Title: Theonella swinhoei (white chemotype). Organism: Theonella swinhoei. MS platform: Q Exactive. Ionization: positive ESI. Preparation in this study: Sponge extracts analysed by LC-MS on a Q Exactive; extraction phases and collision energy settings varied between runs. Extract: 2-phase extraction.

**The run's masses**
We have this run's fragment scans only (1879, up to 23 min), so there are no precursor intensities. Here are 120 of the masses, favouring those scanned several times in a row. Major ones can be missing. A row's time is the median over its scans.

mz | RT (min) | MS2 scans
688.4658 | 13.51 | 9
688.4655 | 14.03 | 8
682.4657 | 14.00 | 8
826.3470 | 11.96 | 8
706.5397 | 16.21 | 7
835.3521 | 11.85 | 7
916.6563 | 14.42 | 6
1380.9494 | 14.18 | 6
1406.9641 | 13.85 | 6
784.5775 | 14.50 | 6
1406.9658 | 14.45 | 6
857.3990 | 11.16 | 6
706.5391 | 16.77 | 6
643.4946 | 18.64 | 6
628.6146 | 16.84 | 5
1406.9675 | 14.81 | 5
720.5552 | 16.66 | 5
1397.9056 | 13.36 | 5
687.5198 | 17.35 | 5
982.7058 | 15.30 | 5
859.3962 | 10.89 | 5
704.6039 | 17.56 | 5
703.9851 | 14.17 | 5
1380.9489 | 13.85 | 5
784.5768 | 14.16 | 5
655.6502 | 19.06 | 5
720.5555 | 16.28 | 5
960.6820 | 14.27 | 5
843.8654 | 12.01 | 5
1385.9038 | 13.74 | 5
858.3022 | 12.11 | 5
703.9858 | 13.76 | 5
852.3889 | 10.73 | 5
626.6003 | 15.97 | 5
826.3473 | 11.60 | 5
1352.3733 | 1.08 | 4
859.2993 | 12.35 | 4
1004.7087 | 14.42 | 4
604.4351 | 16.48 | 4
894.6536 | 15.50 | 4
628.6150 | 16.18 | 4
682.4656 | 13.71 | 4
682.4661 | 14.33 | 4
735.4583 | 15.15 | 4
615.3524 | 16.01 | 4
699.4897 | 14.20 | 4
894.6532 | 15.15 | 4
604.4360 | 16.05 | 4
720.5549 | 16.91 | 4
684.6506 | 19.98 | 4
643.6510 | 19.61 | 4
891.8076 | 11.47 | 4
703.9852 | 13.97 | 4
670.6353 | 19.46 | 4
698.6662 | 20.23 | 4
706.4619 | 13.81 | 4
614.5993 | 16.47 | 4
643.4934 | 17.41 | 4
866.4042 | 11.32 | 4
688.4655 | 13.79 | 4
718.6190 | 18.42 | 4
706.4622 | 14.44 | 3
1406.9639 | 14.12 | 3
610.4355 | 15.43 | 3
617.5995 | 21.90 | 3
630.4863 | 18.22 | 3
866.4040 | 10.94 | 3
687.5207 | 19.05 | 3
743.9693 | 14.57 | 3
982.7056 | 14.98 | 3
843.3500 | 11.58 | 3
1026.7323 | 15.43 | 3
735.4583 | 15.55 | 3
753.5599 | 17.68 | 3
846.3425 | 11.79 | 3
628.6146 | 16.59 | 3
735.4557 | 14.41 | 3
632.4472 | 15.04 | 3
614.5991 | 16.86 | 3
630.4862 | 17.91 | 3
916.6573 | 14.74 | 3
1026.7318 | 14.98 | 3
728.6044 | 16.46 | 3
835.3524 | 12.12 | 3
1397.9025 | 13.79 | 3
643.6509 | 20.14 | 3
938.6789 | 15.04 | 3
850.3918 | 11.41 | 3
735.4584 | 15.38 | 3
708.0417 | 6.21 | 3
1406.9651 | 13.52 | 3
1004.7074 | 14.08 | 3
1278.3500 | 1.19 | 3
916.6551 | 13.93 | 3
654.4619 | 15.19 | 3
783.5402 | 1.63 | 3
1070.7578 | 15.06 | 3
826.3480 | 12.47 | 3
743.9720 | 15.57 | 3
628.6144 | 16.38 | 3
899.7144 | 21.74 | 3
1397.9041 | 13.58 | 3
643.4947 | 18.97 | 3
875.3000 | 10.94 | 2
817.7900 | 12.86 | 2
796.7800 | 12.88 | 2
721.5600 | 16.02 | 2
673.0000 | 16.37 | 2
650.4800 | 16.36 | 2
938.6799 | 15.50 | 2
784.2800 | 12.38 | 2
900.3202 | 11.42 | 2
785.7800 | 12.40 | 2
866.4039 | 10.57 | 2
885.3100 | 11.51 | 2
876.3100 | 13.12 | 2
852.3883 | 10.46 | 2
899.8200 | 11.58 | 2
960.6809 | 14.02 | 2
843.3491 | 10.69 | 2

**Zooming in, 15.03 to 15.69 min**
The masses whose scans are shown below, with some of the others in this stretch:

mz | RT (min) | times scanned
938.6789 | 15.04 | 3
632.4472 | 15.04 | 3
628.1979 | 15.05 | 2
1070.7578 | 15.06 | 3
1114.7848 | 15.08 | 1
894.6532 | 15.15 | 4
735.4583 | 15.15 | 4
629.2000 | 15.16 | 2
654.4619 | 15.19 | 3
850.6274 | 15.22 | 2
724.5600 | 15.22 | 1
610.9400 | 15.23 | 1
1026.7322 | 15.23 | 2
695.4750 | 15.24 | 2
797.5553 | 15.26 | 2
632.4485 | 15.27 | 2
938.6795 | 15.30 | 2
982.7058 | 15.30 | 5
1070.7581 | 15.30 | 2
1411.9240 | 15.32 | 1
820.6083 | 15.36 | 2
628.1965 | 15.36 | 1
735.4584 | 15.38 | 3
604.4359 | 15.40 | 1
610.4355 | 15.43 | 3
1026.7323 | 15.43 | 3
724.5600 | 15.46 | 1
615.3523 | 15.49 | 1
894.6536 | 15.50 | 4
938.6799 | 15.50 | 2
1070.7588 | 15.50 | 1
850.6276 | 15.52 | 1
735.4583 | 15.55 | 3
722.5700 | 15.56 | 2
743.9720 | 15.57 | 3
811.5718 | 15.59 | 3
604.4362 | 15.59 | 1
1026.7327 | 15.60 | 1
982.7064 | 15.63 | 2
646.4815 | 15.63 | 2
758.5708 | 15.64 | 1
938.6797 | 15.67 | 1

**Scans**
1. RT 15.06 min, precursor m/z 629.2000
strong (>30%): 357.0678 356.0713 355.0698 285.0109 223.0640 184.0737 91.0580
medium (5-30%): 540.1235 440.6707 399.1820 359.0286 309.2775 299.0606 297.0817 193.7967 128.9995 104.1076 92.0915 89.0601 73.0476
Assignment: Likely siloxane background ion. Estimated probability 0.95.

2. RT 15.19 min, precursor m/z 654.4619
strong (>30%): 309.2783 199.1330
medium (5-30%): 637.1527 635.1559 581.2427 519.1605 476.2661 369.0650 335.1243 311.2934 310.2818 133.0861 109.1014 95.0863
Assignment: Fragments with one fitting formula: 109.1014 C8H13+, 95.0863 C7H11+.

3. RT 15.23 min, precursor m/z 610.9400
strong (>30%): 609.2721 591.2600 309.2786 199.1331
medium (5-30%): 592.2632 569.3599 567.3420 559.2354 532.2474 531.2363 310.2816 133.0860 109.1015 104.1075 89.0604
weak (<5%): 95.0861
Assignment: Fragments with one fitting formula: 109.1015 C8H13+, 104.1075 C5H14NO+, 89.0604 C4H9O2+.

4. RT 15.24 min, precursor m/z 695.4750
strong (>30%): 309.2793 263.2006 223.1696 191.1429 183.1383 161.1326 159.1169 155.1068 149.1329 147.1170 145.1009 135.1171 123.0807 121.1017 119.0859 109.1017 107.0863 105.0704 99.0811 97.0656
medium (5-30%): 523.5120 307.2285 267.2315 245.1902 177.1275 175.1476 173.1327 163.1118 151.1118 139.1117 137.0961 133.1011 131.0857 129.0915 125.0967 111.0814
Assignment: Fragments with one fitting formula: 173.1327 C13H17+, 161.1326 C12H17+, 159.1169 C12H15+, 149.1329 C11H17+, 147.1170 C11H15+, 135.1171 C10H15+, 133.1011 C10H13+, 131.0857 C10H11+, 129.0915 C7H13O2+, 125.0967 C8H13O+, 123.0807 C8H11O+, 121.1017 C9H13+, 119.0859 C9H11+, 111.0814 C7H11O+, 109.1017 C8H13+, 107.0863 C8H11+, 105.0704 C8H9+, 99.0811 C6H11O+, 97.0656 C6H9O+. Formula candidates: C39H67O10+ 0.25.

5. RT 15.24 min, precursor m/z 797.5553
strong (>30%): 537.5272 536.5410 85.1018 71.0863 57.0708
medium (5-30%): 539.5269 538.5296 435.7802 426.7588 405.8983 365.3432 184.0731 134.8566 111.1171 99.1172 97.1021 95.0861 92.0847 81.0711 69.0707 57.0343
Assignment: Tentatively the lipid PI O-32:0 (C41H81O12P, [M+H]+). Estimated probability 0.60.
Assigned peaks: m/z 537.5272 C35H69O3+; m/z 365.3432 C24H45O2+; m/z 111.1171 C8H15+; m/z 99.1172 C7H15+; m/z 97.1021 C7H13+; m/z 95.0861 C7H11+; m/z 85.1018 C6H13+; m/z 81.0711 C6H9+; m/z 71.0863 C5H11+; m/z 69.0707 C5H9+; m/z 57.0708 C4H9+; m/z 57.0343 C3H5O+

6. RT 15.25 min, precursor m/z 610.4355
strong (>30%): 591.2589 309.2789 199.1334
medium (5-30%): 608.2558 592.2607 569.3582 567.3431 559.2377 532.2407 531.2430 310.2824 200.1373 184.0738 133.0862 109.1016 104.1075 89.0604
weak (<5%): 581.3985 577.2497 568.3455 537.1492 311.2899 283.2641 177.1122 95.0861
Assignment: Fragments with one fitting formula: 109.1016 C8H13+, 104.1075 C5H14NO+, 89.0604 C4H9O2+.

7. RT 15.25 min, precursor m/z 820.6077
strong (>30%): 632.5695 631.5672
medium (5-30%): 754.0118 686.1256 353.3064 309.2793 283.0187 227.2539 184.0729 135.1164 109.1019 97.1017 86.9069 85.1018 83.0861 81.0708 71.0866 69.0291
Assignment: phosphatidylglycerol (or its isomer BMP); PG 38:2; C44H83O10P; [M+NH4]+.
Assigned peaks: m/z 631.5672 C41H75O4+; m/z 353.3064 C22H41O3+; m/z 309.2793 C20H37O2+; m/z 135.1164 C10H15+; m/z 109.1019 C8H13+; m/z 97.1017 C7H13+; m/z 85.1018 C6H13+; m/z 83.0861 C6H11+; m/z 81.0708 C6H9+; m/z 71.0866 C5H11+

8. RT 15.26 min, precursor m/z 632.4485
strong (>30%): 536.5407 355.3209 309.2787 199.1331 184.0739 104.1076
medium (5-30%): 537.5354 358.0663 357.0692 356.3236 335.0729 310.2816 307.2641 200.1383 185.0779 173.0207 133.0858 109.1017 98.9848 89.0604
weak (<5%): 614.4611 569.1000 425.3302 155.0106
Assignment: Fragments with one fitting formula: 109.1017 C8H13+, 104.1076 C5H14NO+, 89.0604 C4H9O2+.

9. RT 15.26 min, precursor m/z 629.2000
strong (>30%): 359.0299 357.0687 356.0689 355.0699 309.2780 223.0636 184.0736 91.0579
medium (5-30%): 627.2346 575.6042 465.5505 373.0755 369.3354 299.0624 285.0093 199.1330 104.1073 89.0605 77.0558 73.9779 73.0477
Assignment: Likely siloxane background ion. Estimated probability 0.95.

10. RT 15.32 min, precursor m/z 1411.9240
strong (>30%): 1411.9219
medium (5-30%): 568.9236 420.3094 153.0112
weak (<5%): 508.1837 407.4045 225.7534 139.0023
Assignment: Tentative composition C78H132NaO20+. A better scan would help confirm this.

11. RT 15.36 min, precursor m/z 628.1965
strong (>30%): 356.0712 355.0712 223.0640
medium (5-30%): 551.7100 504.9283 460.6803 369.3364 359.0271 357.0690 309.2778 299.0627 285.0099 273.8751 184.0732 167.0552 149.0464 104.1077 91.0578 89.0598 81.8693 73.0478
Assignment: Fragments with one fitting formula: 149.0464 C6H5N4O+, 104.1077 C5H14NO+, 89.0598 C4H9O2+.

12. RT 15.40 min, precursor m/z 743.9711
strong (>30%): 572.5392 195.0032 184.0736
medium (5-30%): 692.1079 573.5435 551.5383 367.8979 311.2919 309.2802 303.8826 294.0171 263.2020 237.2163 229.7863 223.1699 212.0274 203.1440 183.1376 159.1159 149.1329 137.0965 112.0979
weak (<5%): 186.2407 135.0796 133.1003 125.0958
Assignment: Fragments with one fitting formula: 149.1329 C11H17+, 137.0965 C9H13O+.

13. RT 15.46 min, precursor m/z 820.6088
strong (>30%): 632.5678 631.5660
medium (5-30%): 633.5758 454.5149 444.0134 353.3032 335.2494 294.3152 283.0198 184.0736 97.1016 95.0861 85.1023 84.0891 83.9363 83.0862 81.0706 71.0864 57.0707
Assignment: Ion formula C44H87NO10P+; adduct and structure open. Estimated probability 0.95.
Assigned peaks: m/z 631.5660 C41H75O4+; m/z 184.0736 C5H15NO4P+; m/z 97.1016 C7H13+; m/z 95.0861 C7H11+; m/z 85.1023 C6H13+; m/z 83.0862 C6H11+; m/z 81.0706 C6H9+; m/z 71.0864 C5H11+; m/z 57.0707 C4H9+

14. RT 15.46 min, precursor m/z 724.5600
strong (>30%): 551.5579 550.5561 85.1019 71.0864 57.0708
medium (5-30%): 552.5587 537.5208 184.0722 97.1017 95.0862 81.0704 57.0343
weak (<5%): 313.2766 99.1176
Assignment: Fragments with one fitting formula: 97.1017 C7H13+, 95.0862 C7H11+, 85.1019 C6H13+, 81.0704 C6H9+, 71.0864 C5H11+, 57.0708 C4H9+, 57.0343 C3H5O+.

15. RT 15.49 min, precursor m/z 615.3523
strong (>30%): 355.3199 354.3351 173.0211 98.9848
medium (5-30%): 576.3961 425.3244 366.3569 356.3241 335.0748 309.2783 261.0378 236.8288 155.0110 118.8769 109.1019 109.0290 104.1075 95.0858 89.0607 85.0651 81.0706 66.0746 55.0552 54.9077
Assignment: Ion formula C28H56O12P+; adduct and structure open.

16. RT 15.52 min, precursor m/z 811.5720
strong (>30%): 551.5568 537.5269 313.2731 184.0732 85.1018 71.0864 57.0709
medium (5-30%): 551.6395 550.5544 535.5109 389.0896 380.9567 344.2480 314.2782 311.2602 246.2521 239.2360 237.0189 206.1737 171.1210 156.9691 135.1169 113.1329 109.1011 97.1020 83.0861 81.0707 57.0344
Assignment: Fragments with one fitting formula: 135.1169 C10H15+, 113.1329 C8H17+, 109.1011 C8H13+, 97.1020 C7H13+, 85.1018 C6H13+, 83.0861 C6H11+, 81.0707 C6H9+, 71.0864 C5H11+, 57.0344 C3H5O+.

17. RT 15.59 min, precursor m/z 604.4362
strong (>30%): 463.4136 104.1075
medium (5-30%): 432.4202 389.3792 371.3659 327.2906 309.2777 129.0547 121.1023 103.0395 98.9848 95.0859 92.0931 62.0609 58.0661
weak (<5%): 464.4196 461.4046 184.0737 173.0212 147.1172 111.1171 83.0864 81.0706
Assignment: Fragments with one fitting formula: 121.1023 C9H13+, 104.1075 C5H14NO+, 103.0395 C4H7O3+, 95.0859 C7H11+, 62.0609 C2H8NO+.

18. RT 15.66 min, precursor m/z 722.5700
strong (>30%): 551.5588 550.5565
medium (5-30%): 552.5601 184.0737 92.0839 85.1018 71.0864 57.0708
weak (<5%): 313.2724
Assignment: Fragments with one fitting formula: 85.1018 C6H13+, 71.0864 C5H11+, 57.0708 C4H9+.

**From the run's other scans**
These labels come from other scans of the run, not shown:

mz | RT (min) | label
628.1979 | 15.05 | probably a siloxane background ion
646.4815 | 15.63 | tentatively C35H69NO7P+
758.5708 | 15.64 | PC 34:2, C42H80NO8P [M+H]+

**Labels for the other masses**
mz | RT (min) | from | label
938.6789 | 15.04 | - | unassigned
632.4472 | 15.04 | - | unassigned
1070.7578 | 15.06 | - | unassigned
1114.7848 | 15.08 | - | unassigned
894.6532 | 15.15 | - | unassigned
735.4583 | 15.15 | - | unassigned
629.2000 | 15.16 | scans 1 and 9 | probably a siloxane background ion
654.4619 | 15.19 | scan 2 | unassigned
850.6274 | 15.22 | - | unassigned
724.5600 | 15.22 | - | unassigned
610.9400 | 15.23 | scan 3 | unassigned
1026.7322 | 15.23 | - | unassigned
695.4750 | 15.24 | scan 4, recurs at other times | unassigned (perhaps background, or a peak's tail)
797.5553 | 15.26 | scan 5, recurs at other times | tentatively PI O-32:0, C41H81O12P [M+H]+ (perhaps background, or a peak's tail)
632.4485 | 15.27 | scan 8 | unassigned
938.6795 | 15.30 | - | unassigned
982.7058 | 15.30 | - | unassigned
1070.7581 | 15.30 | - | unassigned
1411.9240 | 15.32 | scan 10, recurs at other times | tentatively C78H132NaO20+ (perhaps background, or a peak's tail)
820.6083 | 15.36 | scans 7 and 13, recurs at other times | PG 38:2 or its isomer BMP, C44H83O10P [M+NH4]+ (perhaps background, or a peak's tail)
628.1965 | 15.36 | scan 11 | unassigned
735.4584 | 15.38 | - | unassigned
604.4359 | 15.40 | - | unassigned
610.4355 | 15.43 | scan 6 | unassigned
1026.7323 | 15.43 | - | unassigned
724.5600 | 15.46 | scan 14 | unassigned
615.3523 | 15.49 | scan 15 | probably C28H56O12P+
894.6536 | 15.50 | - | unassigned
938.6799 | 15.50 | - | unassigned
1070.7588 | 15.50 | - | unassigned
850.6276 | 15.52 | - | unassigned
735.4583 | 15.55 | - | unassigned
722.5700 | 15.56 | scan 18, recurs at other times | unassigned (perhaps background, or a peak's tail)
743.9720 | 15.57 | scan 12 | unassigned
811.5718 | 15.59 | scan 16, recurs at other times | unassigned (perhaps background, or a peak's tail)
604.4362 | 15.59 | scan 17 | unassigned
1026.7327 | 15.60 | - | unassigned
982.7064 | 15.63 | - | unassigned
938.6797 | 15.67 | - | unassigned